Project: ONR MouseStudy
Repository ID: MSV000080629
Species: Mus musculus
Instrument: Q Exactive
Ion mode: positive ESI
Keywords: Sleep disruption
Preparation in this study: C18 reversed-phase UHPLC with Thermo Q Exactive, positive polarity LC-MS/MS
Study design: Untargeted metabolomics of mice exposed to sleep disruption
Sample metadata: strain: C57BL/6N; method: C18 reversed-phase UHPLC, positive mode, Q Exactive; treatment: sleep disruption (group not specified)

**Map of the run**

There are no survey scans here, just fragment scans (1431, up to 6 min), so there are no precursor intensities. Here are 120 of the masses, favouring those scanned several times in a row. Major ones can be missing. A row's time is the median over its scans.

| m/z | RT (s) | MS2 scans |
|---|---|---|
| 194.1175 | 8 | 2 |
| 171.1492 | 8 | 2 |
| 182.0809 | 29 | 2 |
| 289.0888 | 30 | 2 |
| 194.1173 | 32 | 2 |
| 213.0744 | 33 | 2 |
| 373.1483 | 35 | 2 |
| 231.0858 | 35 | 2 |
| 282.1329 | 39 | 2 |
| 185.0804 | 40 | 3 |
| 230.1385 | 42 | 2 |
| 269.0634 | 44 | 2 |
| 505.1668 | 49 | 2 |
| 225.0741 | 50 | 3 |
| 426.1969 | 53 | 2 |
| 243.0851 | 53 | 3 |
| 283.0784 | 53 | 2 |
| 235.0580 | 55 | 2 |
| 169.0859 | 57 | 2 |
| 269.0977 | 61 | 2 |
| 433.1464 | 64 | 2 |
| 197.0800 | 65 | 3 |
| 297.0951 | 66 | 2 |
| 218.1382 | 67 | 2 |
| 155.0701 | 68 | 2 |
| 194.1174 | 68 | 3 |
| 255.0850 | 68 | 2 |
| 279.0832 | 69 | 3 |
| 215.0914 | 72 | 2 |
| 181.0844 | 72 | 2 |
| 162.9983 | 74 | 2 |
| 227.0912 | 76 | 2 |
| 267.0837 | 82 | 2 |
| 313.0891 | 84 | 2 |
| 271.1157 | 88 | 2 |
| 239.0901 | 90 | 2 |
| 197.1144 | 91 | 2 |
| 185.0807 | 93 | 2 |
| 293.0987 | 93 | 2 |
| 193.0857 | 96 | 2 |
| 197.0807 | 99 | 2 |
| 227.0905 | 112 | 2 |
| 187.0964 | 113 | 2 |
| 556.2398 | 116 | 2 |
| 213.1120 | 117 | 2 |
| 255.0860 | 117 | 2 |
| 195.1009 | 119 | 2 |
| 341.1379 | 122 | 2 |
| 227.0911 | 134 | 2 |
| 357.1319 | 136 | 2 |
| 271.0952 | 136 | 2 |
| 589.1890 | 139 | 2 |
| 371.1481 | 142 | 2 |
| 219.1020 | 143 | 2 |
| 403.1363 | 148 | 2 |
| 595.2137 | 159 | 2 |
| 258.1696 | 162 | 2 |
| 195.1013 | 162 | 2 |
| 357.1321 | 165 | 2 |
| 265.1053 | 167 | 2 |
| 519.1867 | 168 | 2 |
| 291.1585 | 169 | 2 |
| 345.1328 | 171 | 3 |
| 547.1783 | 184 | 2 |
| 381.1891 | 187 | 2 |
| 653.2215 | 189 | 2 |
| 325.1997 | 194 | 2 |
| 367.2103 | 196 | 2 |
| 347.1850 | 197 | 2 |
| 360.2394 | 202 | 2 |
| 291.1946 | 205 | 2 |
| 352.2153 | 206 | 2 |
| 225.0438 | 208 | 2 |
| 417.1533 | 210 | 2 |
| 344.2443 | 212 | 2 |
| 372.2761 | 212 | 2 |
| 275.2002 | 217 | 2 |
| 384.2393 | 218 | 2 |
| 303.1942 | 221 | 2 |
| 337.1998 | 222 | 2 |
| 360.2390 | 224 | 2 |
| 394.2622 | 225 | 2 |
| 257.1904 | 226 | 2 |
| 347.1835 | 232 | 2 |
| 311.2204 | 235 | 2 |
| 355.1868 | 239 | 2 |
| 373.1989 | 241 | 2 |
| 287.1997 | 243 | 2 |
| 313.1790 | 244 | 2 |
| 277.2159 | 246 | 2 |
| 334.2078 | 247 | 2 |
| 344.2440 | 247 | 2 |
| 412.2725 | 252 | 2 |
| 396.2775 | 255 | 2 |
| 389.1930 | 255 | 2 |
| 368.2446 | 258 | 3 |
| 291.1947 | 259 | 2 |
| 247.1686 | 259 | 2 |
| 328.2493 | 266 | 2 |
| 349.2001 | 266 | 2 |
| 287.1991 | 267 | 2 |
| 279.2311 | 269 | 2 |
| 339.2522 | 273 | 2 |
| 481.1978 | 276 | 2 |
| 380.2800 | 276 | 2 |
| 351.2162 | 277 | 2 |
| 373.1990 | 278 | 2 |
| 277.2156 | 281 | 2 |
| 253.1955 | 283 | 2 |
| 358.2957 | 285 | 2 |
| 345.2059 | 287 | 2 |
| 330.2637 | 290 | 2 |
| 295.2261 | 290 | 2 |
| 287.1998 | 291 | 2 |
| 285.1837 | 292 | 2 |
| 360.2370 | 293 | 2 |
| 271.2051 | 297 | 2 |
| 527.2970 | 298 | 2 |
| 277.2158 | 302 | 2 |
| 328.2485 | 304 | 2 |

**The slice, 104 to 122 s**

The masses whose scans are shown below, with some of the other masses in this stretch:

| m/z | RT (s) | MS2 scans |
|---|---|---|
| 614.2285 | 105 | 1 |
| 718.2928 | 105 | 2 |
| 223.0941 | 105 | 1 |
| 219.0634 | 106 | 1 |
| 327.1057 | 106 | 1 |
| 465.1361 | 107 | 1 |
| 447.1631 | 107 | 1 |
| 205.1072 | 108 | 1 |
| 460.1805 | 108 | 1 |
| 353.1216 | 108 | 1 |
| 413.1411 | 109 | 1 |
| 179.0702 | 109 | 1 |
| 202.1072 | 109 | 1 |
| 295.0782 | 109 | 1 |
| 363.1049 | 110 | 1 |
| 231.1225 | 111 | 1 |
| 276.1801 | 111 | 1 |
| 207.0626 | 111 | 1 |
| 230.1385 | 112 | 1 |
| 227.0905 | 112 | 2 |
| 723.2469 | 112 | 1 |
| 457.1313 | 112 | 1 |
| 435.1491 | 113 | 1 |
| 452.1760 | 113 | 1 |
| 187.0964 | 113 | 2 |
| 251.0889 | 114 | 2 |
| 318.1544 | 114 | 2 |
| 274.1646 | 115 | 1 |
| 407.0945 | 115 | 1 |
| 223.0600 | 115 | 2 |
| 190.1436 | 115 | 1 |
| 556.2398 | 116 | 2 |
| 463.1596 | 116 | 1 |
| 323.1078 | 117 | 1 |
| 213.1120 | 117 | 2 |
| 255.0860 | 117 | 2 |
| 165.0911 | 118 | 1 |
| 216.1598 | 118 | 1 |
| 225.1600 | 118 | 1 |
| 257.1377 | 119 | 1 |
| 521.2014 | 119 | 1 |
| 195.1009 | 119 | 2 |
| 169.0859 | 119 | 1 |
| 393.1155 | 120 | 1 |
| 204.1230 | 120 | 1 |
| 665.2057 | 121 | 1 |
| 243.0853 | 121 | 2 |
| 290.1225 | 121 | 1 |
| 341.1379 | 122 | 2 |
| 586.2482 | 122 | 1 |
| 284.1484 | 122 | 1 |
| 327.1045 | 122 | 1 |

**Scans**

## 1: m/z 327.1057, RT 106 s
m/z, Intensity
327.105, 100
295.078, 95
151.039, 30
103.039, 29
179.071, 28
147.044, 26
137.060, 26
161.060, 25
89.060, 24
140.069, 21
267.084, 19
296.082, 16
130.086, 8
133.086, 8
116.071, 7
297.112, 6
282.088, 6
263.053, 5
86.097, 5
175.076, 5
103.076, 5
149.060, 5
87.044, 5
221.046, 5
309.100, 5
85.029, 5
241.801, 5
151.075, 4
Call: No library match. Formula: undetermined. Losses from the precursor: C2H4O2 to 267.084. Small ions: 133.086 C6H13O3+, 116.071 C5H10NO2+, 103.039 C4H7O3+, 89.060 C4H9O2+, 86.097 C5H12N+.

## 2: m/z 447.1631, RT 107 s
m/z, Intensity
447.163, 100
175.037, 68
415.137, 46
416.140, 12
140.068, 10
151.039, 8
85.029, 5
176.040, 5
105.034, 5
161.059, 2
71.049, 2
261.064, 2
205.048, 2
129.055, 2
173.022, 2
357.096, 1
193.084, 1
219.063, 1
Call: C21H28NaO9+; most likely C21H28O9 as [M+Na]+. No structure assigned.
Possible structures for C21H28O9 [M+Na]+ (probability):
  COc1cc(C(OC)C(CO)Oc2ccc(C(O)C(O)CO)cc2OC)ccc1O, p=10%
  other, p=90%
Assigned peaks:
  85.029: C4H5O2+
  105.034: C7H5O+
  151.039: C8H7O3+
  175.037: C8H8NaO3+
  415.137: C20H24NaO8+ (loss of CH4O)
  447.163: C21H28NaO9+ (precursor)

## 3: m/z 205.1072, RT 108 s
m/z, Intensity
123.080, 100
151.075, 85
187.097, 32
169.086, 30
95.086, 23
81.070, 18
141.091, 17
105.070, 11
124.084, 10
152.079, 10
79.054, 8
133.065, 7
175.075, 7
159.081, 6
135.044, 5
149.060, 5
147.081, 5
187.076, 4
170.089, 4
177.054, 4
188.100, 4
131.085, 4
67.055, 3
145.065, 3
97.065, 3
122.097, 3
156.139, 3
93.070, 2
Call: C9H17O5+; most likely C9H16O5 as [M+H]+. No structure assigned.
Assigned peaks:
  79.054: C6H7+
  81.070: C6H9+ (loss of C3H8O5)
  95.086: C7H11+ (loss of C2H6O5)
  105.070: C8H9+
  123.080: C8H11O+
  133.065: C9H9O+
  135.044: C8H7O2+
  141.091: C8H13O2+ (loss of CH2O2 + H2O)
  151.075: C9H11O2+ (loss of 3 H2O)
  169.086: C9H13O3+ (loss of 2 H2O)
  187.097: C9H15O4+ (loss of H2O)

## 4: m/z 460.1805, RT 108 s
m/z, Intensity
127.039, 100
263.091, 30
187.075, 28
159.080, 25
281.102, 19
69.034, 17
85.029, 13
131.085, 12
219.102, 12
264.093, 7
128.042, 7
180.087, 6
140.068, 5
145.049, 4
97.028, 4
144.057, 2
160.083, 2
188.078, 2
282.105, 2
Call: C20H30NO11+; most likely C20H26O11 as [M+NH4]+. No structure assigned.
Assigned peaks:
  69.034: C4H5O+
  85.029: C4H5O2+
  127.039: C6H7O3+
  131.085: C10H11+
  145.049: C6H9O4+
  159.080: C11H11O+
  180.087: C6H14NO5+
  187.075: C12H11O2+
  219.102: C13H15O3+
  263.091: C14H15O5+ (loss of C6H15NO6)
  281.102: C14H17O6+ (loss of C6H13NO5)

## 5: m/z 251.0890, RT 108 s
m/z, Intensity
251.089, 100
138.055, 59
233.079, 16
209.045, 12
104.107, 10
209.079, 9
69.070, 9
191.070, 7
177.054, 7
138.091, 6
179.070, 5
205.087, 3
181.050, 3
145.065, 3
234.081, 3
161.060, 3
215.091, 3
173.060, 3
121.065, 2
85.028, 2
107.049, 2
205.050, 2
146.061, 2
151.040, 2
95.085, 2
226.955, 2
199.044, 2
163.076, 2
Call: Best ion formula, uncertain: C11H16NaO5+. A better scan would help confirm this.

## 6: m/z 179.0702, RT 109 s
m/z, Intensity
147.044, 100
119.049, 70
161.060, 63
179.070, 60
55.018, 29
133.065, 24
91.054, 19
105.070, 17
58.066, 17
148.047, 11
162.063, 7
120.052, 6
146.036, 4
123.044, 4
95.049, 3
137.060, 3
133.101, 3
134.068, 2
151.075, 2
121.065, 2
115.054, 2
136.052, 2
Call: [M+H]+, C10H10O3, COc1cc(C=CC=O)ccc1O, Coniferyl aldehyde [level 2].
Assigned peaks:
  55.018: C3H3O+ (loss of C7H8O2)
  91.054: C7H7+ benzyl/tropylium
  95.049: C6H7O+ (loss of C4H4O2)
  105.070: C8H9+ (loss of C2H2O3)
  115.054: C9H7+ (loss of CH2O2 + H2O)
  119.049: C8H7O+ (loss of C2H4O2)
  121.065: C8H9O+ (loss of C2H2O2)
  123.044: C7H7O2+ (piece *c1ccc(O)c(OC)c1)
  133.065: C9H9O+ (loss of CH2O2)
  137.060: C8H9O2+ (loss of C2H2O)
  147.044: C9H7O2+ coumaroyl acylium
  151.075: C9H11O2+ (loss of CO)
  161.060: C10H9O2+ (loss of H2O)
  179.070: C10H11O3+ (precursor)

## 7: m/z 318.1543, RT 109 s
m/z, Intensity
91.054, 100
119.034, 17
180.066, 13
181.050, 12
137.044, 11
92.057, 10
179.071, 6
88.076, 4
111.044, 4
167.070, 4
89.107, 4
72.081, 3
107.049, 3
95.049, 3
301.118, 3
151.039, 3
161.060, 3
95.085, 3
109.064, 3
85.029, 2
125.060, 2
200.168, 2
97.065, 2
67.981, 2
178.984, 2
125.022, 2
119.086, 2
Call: C14H24NO7+; most likely C14H20O7 as [M+NH4]+. No structure assigned. A better scan would help confirm this.
Assigned peaks:
  91.054: C7H7+
  119.034: C4H7O4+ (loss of C10H17NO3)
  137.044: C4H9O5+ (loss of C10H15NO2)

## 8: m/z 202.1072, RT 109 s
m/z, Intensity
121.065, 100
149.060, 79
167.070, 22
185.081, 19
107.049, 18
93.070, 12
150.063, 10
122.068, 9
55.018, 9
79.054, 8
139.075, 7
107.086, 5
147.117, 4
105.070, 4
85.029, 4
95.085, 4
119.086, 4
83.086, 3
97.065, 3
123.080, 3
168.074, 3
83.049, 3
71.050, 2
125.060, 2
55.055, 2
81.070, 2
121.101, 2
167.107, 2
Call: Composition C9H16NO4+; not identified further.
Assigned peaks:
  55.018: C3H3O+ (loss of C6H13NO3)
  79.054: C6H7+ (loss of C3H9NO4)
  93.070: C7H9+ (loss of C2H7NO4)
  105.070: C8H9+
  107.049: C7H7O+
  107.086: C8H11+ (loss of CH5NO4)
  121.065: C8H9O+
  139.075: C8H11O2+ (loss of CH5NO2)
  149.060: C9H9O2+ (loss of 2 H2O + NH3)
  167.070: C9H11O3+ (loss of H2O + NH3)
  185.081: C9H13O4+ (loss of NH3)

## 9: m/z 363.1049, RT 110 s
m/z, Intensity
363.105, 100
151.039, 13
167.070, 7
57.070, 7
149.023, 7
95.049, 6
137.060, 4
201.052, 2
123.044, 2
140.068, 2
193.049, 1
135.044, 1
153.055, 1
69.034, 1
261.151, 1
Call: Best ion formula, uncertain: C16H20NaO8+.
Assigned peaks:
  57.070: C4H9+
  69.034: C4H5O+
  95.049: C6H7O+
  123.044: C7H7O2+
  135.044: C8H7O2+
  137.060: C8H9O2+
  149.023: C8H5O3+
  151.039: C8H7O3+
  153.055: C8H9O3+
  167.070: C9H11O3+ (loss of C7H9NaO5)
  193.049: C10H9O4+ (loss of C6H11NaO4)
  201.052: C10H10NaO3+ (loss of C6H10O5)
  363.105: C16H20NaO8+ (precursor)

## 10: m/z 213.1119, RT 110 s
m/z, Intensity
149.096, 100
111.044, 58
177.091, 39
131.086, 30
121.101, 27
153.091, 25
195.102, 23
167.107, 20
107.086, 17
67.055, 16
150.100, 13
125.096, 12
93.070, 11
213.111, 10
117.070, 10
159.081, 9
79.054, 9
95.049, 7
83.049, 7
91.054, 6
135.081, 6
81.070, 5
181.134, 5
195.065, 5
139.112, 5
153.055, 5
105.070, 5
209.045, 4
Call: Composition C11H17O4+; not identified further.
Assigned peaks:
  67.055: C5H7+ (loss of C6H10O4)
  79.054: C6H7+ (loss of C5H10O4)
  81.070: C6H9+ (loss of C5H8O4)
  83.049: C5H7O+ (loss of C6H10O3)
  91.054: C7H7+ (loss of C4H10O4)
  93.070: C7H9+ (loss of C4H8O4)
  95.049: C6H7O+ (loss of C5H10O3)
  105.070: C8H9+ (loss of C3H8O4)
  107.086: C8H11+ (loss of C3H6O4)
  111.044: C6H7O2+ (loss of C5H10O2)
  117.070: C9H9+
  121.101: C9H13+ (loss of C2H4O4)
  125.096: C8H13O+ (loss of C3H4O3)
  131.086: C10H11+
  135.081: C9H11O+ (loss of C2H6O3)
  139.112: C9H15O+ (loss of C2H2O3)
  149.096: C10H13O+ (loss of CH2O2 + H2O)
  153.055: C8H9O3+ (loss of C3H8O)
  153.091: C9H13O2+ (loss of C2H4O2)
  159.081: C11H11O+ (loss of 3 H2O)
  167.107: C10H15O2+ (loss of CH2O2)
  177.091: C11H13O2+ (loss of 2 H2O)
  195.102: C11H15O3+ (loss of H2O)
  213.111: C11H17O4+ (precursor)

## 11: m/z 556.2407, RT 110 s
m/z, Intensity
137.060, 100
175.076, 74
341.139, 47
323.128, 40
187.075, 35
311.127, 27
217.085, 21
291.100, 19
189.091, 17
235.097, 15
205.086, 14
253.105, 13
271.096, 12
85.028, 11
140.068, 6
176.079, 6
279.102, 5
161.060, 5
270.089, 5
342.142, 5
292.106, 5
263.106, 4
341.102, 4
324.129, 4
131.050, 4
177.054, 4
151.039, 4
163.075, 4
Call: C26H34O12, [M+NH4]+: COc1cc(C(O)C2COC(c3ccc(OC4OC(CO)C(O)C(O)C4O)c(OC)c3)C2CO)ccc1O or an isomer (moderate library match). Alternative with the same formula: Cycloolivil glucoside (COc1cc2c(cc1O)C(c1ccc(OC3OC(CO)C(O)C(O)C3O)c(OC)c1)C(CO)C(O)(CO)C2).
Assigned peaks:
  137.060: C8H9O2+
  163.075: C10H11O2+
  175.076: C11H11O2+
  187.075: C12H11O2+
  189.091: C12H13O2+
  205.086: C12H13O3+
  217.085: C13H13O3+
  271.096: C16H15O4+
  279.102: C18H15O3+
  291.100: C19H15O3+

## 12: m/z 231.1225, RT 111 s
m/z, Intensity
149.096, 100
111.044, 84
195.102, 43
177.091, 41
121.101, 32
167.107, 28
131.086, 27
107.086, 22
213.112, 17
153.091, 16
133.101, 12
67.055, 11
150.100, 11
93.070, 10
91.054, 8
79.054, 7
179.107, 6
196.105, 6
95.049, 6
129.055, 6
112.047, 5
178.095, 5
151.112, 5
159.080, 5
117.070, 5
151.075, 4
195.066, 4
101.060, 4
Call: C11H19O5+; most likely C11H18O5 as [M+H]+. No structure assigned.
Possible structures for C11H18O5 [M+H]+ (probability):
  6-oxoundecanedioic acid, O=C(O)CCCCC(=O)CCCCC(=O)O, p=10%
  other, p=90%
Assigned peaks:
  67.055: C5H7+ (loss of C6H12O5)
  79.054: C6H7+ (loss of C5H12O5)
  91.054: C7H7+
  93.070: C7H9+ (loss of C4H10O5)
  95.049: C6H7O+ (loss of C5H12O4)
  107.086: C8H11+ (loss of C3H8O5)
  111.044: C6H7O2+ (loss of C5H12O3)
  117.070: C9H9+
  121.101: C9H13+ (loss of C2H6O5)
  129.055: C6H9O3+ (loss of C5H10O2)
  131.086: C10H11+
  133.101: C10H13+
  149.096: C10H13O+
  151.075: C9H11O2+
  151.112: C10H15O+ (loss of CH4O4)
  153.091: C9H13O2+ (loss of C2H6O3)
  159.080: C11H11O+
  167.107: C10H15O2+ (loss of CH2O2 + H2O)
  177.091: C11H13O2+ (loss of 3 H2O)
  195.102: C11H15O3+ (loss of 2 H2O)
  213.112: C11H17O4+ (loss of H2O)

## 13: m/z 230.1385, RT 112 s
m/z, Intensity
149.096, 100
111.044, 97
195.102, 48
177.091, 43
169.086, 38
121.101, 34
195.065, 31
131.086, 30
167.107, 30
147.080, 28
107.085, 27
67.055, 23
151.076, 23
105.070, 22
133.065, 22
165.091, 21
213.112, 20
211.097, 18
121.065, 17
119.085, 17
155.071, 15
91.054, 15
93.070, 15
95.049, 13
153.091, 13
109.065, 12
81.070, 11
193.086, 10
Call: Composition C11H20NO4+; not identified further.
Assigned peaks:
  67.055: C5H7+ (loss of C6H13NO4)
  81.070: C6H9+ (loss of C5H11NO4)
  91.054: C7H7+
  93.070: C7H9+ (loss of C4H11NO4)
  95.049: C6H7O+ (loss of C5H13NO3)
  105.070: C8H9+
  107.085: C8H11+ (loss of C3H9NO4)
  109.065: C7H9O+ (loss of C4H11NO3)
  111.044: C6H7O2+ (loss of C5H13NO2)
  119.085: C9H11+
  121.065: C8H9O+
  121.101: C9H13+ (loss of C2H7NO4)
  131.086: C10H11+
  133.065: C9H9O+
  147.080: C10H11O+
  149.096: C10H13O+
  151.076: C9H11O2+
  153.091: C9H13O2+ (loss of C2H7NO2)
  155.071: C8H11O3+ (loss of C3H9NO)
  165.091: C10H13O2+
  167.107: C10H15O2+ (loss of CH5NO2)
  169.086: C9H13O3+ (loss of C2H7NO)
  177.091: C11H13O2+ (loss of 2 H2O + NH3)
  195.102: C11H15O3+ (loss of H2O + NH3)
  213.112: C11H17O4+ (loss of NH3)

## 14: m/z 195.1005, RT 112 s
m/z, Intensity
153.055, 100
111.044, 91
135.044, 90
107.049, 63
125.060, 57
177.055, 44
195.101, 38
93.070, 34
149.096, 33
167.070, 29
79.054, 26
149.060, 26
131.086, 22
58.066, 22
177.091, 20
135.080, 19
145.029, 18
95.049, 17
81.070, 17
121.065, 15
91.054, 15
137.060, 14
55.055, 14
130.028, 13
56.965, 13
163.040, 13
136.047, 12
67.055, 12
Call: Composition C11H15O3+; not identified further.
Assigned peaks:
  55.055: C4H7+ (loss of C7H8O3)
  67.055: C5H7+ (loss of C6H8O3)
  79.054: C6H7+ (loss of C5H8O3)
  81.070: C6H9+ (loss of C5H6O3)
  91.054: C7H7+ (loss of C4H8O3)
  93.070: C7H9+ (loss of C4H6O3)
  95.049: C6H7O+ (loss of C5H8O2)
  107.049: C7H7O+ (loss of C4H8O2)
  111.044: C6H7O2+ (loss of C5H8O)
  121.065: C8H9O+ (loss of C3H6O2)
  125.060: C7H9O2+ (loss of C4H6O)
  131.086: C10H11+ (loss of CH2O2 + H2O)
  135.044: C8H7O2+ (loss of C3H8O)
  135.080: C9H11O+ (loss of C2H4O2)
  137.060: C8H9O2+ (loss of C3H6O)
  149.060: C9H9O2+ (loss of C2H6O)
  149.096: C10H13O+ (loss of CH2O2)
  153.055: C8H9O3+ (loss of C3H6)
  167.070: C9H11O3+ (loss of C2H4)
  177.091: C11H13O2+ (loss of H2O)
  195.101: C11H15O3+ (precursor)

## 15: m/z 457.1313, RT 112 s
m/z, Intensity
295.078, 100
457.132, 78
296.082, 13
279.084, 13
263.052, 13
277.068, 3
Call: C18H26NaO12+; most likely C18H26O12 as [M+Na]+. No structure assigned. Class: Prenol lipids.
Possible structures for C18H26O12 [M+Na]+ (probability):
  COC(=O)CC1C(C(=O)OC)=COC(OC2OC(CO)C(O)C(O)C2O)C1=CCO, p=40%
  other, p=60%
Assigned peaks:
  263.052: C11H12NaO6+ (loss of C7H14O6)
  279.084: C12H16NaO6+ (loss of C6H10O6)
  295.078: C12H16NaO7+ (loss of C6H10O5)
  457.132: C18H26NaO12+ (precursor)

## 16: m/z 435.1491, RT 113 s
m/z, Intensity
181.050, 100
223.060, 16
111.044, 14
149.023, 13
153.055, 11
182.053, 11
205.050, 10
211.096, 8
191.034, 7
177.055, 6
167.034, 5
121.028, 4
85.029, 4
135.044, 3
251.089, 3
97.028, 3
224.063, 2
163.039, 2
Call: Elutes with scan 15, and the two masses fit one molecule, C18H26O12, as [M+Na]+ there and [M+H]+ here. So this ion is probably C18H27O12+.
Possible structures for C18H26O12 [M+H]+ (probability):
  COC(=O)CC1C(C(=O)OC)=COC(OC2OC(CO)C(O)C(O)C2O)C1=CCO, p=24%
  other, p=76%
Assigned peaks:
  111.044: C6H7O2+
  121.028: C7H5O2+
  149.023: C8H5O3+
  153.055: C8H9O3+
  167.034: C8H7O4+
  177.055: C10H9O3+
  181.050: C9H9O4+
  191.034: C10H7O4+
  205.050: C11H9O4+
  211.096: C11H15O4+
  223.060: C11H11O5+

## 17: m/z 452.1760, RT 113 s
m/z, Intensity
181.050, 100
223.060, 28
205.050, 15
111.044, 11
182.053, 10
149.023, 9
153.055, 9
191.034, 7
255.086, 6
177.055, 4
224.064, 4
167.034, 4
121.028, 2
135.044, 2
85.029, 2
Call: Appears at about the same time as scan 15, and together they fit one molecule, C18H26O12, as [M+Na]+ there and [M+NH4]+ here. So this ion is probably C18H30NO12+.
Possible structures for C18H26O12 [M+NH4]+ (probability):
  COC(=O)CC1C(C(=O)OC)=COC(OC2OC(CO)C(O)C(O)C2O)C1=CCO, p=35%
  other, p=65%
Assigned peaks:
  111.044: C6H7O2+
  149.023: C8H5O3+
  153.055: C8H9O3+
  181.050: C9H9O4+
  191.034: C10H7O4+
  205.050: C11H9O4+
  223.060: C11H11O5+
  255.086: C12H15O6+ (loss of C6H15NO6)

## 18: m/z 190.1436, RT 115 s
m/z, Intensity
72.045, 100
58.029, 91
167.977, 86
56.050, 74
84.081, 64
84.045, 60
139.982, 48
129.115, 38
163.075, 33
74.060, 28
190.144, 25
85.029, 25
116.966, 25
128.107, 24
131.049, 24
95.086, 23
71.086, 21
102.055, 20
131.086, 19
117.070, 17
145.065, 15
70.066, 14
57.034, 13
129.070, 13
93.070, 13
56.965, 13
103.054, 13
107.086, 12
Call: C9H20NO3+; most likely C9H19NO3 as [M+H]+. No structure assigned.
Assigned peaks:
  56.050: C3H6N+ (loss of C6H14O3)
  57.034: C3H5O+ (loss of C6H15NO2)
  58.029: C2H4NO+ (loss of C7H16O2)
  70.066: C4H8N+ (loss of C5H12O3)
  71.086: C5H11+ (loss of C4H9NO3)
  72.045: C3H6NO+ (loss of C6H14O2)
  74.060: C3H8NO+ (loss of C6H12O2)
  84.045: C4H6NO+
  84.081: C5H10N+ (loss of C4H10O3)
  85.029: C4H5O2+
  93.070: C7H9+
  95.086: C7H11+
  102.055: C4H8NO2+ (loss of C5H12O)
  103.054: C8H7+
  107.086: C8H11+
  128.107: C7H14NO+ (loss of C2H6O2)
  190.144: C9H20NO3+ (precursor)

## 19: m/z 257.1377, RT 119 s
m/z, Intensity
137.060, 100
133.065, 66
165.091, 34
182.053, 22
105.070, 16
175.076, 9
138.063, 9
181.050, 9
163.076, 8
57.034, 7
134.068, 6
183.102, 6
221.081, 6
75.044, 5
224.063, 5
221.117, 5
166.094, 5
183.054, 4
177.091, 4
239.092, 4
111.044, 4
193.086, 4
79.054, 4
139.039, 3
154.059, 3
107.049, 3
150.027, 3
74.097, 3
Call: [M+H]+ of C13H20O5; best candidate, uncertain: 2-[4-(3-Hydroxypropyl)-2-methoxyphenoxy]-1,3-propanediol, COc1cc(CCCO)ccc1OC(CO)CO.
Possible structures for C13H20O5 [M+H]+ (probability):
  2-[4-(3-Hydroxypropyl)-2-methoxyphenoxy]-1,3-propanediol, COc1cc(CCCO)ccc1OC(CO)CO, p=61%
  other, p=39%
Assigned peaks:
  57.034: C3H5O+
  75.044: C3H7O2+ (loss of C10H14O3)
  105.070: C8H9+ (loss of C5H12O5)
  133.065: C9H9O+
  137.060: C8H9O2+ (loss of C5H12O3)
  163.076: C10H11O2+
  165.091: C10H13O2+ (loss of C3H8O3)
  175.076: C11H11O2+
  177.091: C11H13O2+
  183.102: C10H15O3+ (loss of C3H6O2)
  221.117: C13H17O3+ (loss of 2 H2O)

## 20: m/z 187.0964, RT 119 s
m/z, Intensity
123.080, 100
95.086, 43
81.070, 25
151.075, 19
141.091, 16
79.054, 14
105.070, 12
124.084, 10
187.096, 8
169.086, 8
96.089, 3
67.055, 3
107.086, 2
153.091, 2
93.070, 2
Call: Composition C9H15O4+; not identified further.
Assigned peaks:
  79.054: C6H7+ (loss of C3H8O4)
  81.070: C6H9+ (loss of C3H6O4)
  95.086: C7H11+ (loss of C2H4O4)
  105.070: C8H9+
  123.080: C8H11O+ (loss of CH2O2 + H2O)
  141.091: C8H13O2+ (loss of CH2O2)
  151.075: C9H11O2+ (loss of 2 H2O)
  169.086: C9H13O3+ (loss of H2O)
  187.096: C9H15O4+ (precursor)

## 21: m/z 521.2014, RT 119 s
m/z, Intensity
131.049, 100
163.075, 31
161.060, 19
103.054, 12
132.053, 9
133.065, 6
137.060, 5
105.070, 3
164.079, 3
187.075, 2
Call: Elutes with scan 11, and the two masses fit one molecule, C26H34O12, as [M+NH4]+ there and [M+H-H2O]+ here. The ion is then C26H33O11+.
Assigned peaks:
  103.054: C8H7+
  131.049: C9H7O+
  133.065: C9H9O+
  137.060: C8H9O2+
  161.060: C10H9O2+
  163.075: C10H11O2+

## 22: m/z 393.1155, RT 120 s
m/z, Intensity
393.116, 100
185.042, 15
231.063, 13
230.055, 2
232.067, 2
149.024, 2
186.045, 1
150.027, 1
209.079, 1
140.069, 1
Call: C17H22NaO9+; most likely C17H22O9 as [M+Na]+. No structure assigned.
Assigned peaks:
  149.024: C8H5O3+
  185.042: C6H10NaO5+
  209.079: C9H14NaO4+ (loss of C8H8O5)
  230.055: C11H11NaO4+•
  231.063: C11H12NaO4+ (loss of C6H10O5)
  393.116: C17H22NaO9+ (precursor)

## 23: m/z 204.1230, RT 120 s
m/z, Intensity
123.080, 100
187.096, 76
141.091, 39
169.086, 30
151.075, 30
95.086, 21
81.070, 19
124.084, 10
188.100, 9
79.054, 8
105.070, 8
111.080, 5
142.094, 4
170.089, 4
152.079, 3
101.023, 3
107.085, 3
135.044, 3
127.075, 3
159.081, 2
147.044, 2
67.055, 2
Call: Composition C9H18NO4+; not identified further.
Assigned peaks:
  79.054: C6H7+
  81.070: C6H9+ (loss of C3H9NO4)
  95.086: C7H11+ (loss of C2H7NO4)
  105.070: C8H9+
  111.080: C7H11O+ (loss of C2H7NO3)
  123.080: C8H11O+
  141.091: C8H13O2+ (loss of CH5NO2)
  151.075: C9H11O2+ (loss of 2 H2O + NH3)
  169.086: C9H13O3+ (loss of H2O + NH3)
  187.096: C9H15O4+ (loss of NH3)

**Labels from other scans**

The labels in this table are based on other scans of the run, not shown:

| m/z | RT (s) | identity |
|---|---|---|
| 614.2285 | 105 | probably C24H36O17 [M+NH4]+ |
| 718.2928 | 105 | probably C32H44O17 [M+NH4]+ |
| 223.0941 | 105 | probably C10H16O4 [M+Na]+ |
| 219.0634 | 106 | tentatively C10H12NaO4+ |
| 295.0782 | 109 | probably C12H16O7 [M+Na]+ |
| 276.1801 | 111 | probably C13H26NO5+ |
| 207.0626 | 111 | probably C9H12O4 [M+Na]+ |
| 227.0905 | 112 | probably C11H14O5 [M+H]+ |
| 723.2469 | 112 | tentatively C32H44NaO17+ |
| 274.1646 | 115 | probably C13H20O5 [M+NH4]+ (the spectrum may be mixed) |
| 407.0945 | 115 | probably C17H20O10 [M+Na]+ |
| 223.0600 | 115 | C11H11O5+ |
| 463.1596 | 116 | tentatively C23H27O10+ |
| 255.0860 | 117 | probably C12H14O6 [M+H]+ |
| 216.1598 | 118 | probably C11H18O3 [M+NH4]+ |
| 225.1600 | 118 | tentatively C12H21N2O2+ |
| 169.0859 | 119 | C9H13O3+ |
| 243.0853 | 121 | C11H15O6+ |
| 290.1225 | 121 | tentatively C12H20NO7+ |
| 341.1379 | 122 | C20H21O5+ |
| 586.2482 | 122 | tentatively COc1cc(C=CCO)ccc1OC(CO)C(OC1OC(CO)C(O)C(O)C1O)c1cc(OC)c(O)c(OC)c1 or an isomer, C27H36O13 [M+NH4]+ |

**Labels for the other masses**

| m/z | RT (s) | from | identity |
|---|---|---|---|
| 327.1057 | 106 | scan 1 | not assigned |
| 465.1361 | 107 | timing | probably [M+Na]+ of the molecule that gives 460.1805 (C20H26O11) |
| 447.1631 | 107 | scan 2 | probably C21H28O9 [M+Na]+ |
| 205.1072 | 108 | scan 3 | probably C9H16O5 [M+H]+ |
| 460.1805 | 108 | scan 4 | probably C20H26O11 [M+NH4]+ |
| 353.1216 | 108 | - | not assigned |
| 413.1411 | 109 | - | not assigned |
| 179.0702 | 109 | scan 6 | putatively Coniferyl aldehyde, C10H10O3 [M+H]+ |
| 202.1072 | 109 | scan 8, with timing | probably [M+NH4]+ of the molecule that gives 207.0626 (C9H12O4) |
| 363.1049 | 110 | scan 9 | tentatively C16H20NaO8+ |
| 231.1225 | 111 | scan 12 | probably C11H18O5 [M+H]+ |
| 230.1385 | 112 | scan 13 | C11H20NO4+ |
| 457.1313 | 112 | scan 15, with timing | probably [M+Na]+ of the molecule that gives 435.1491 (C18H26O12) |
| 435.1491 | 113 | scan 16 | probably C18H26O12 [M+H]+ |
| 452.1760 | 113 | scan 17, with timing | probably [M+NH4]+ of the molecule that gives 435.1491 (C18H26O12) |
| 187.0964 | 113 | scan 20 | C9H15O4+ |
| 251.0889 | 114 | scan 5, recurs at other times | tentatively C11H16NaO5+ (perhaps background, or a peak's tail) |
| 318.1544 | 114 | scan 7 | probably C14H20O7 [M+NH4]+ |
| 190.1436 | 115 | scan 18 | probably C9H19NO3 [M+H]+ |
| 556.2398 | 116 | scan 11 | tentatively COc1cc(C(O)C2COC(c3ccc(OC4OC(CO)C(O)C(O)C4O)c(OC)c3)C2CO)ccc1O or an isomer, C26H34O12 [M+NH4]+ |
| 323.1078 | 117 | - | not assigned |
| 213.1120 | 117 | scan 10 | C11H17O4+ |
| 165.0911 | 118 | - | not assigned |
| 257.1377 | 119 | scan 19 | tentatively 2-[4-(3-Hydroxypropyl)-2-methoxyphenoxy]-1,3-propanediol, C13H20O5 [M+H]+ |
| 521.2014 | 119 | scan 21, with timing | probably [M+H-H2O]+ of the molecule that gives 556.2398 (C26H34O12) |
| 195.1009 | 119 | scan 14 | C11H15O3+ |
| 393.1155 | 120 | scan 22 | probably C17H22O9 [M+Na]+ |
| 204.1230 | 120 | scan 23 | C9H18NO4+ |
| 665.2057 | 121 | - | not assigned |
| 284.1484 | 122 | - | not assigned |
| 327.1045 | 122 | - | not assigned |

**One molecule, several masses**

- At 108 s, 2 masses probably come from one molecule, C20H26O11: 460.1805 [M+NH4]+ and 465.1361 [M+Na]+.
- At 111 s, 2 masses probably come from one molecule, C9H12O4: 207.0626 [M+Na]+ and 202.1072 [M+NH4]+.
- At 113 s, 3 masses probably come from one molecule, C18H26O12: 435.1491 [M+H]+, 457.1313 [M+Na]+ and 452.1760 [M+NH4]+.
- At 116 s, 2 masses probably come from one molecule, tentatively COc1cc(C(O)C2COC(c3ccc(OC4OC(CO)C(O)C(O)C4O)c(OC)c3)C2CO)ccc1O or an isomer (C26H34O12): 556.2398 [M+NH4]+ and 521.2014 [M+H-H2O]+.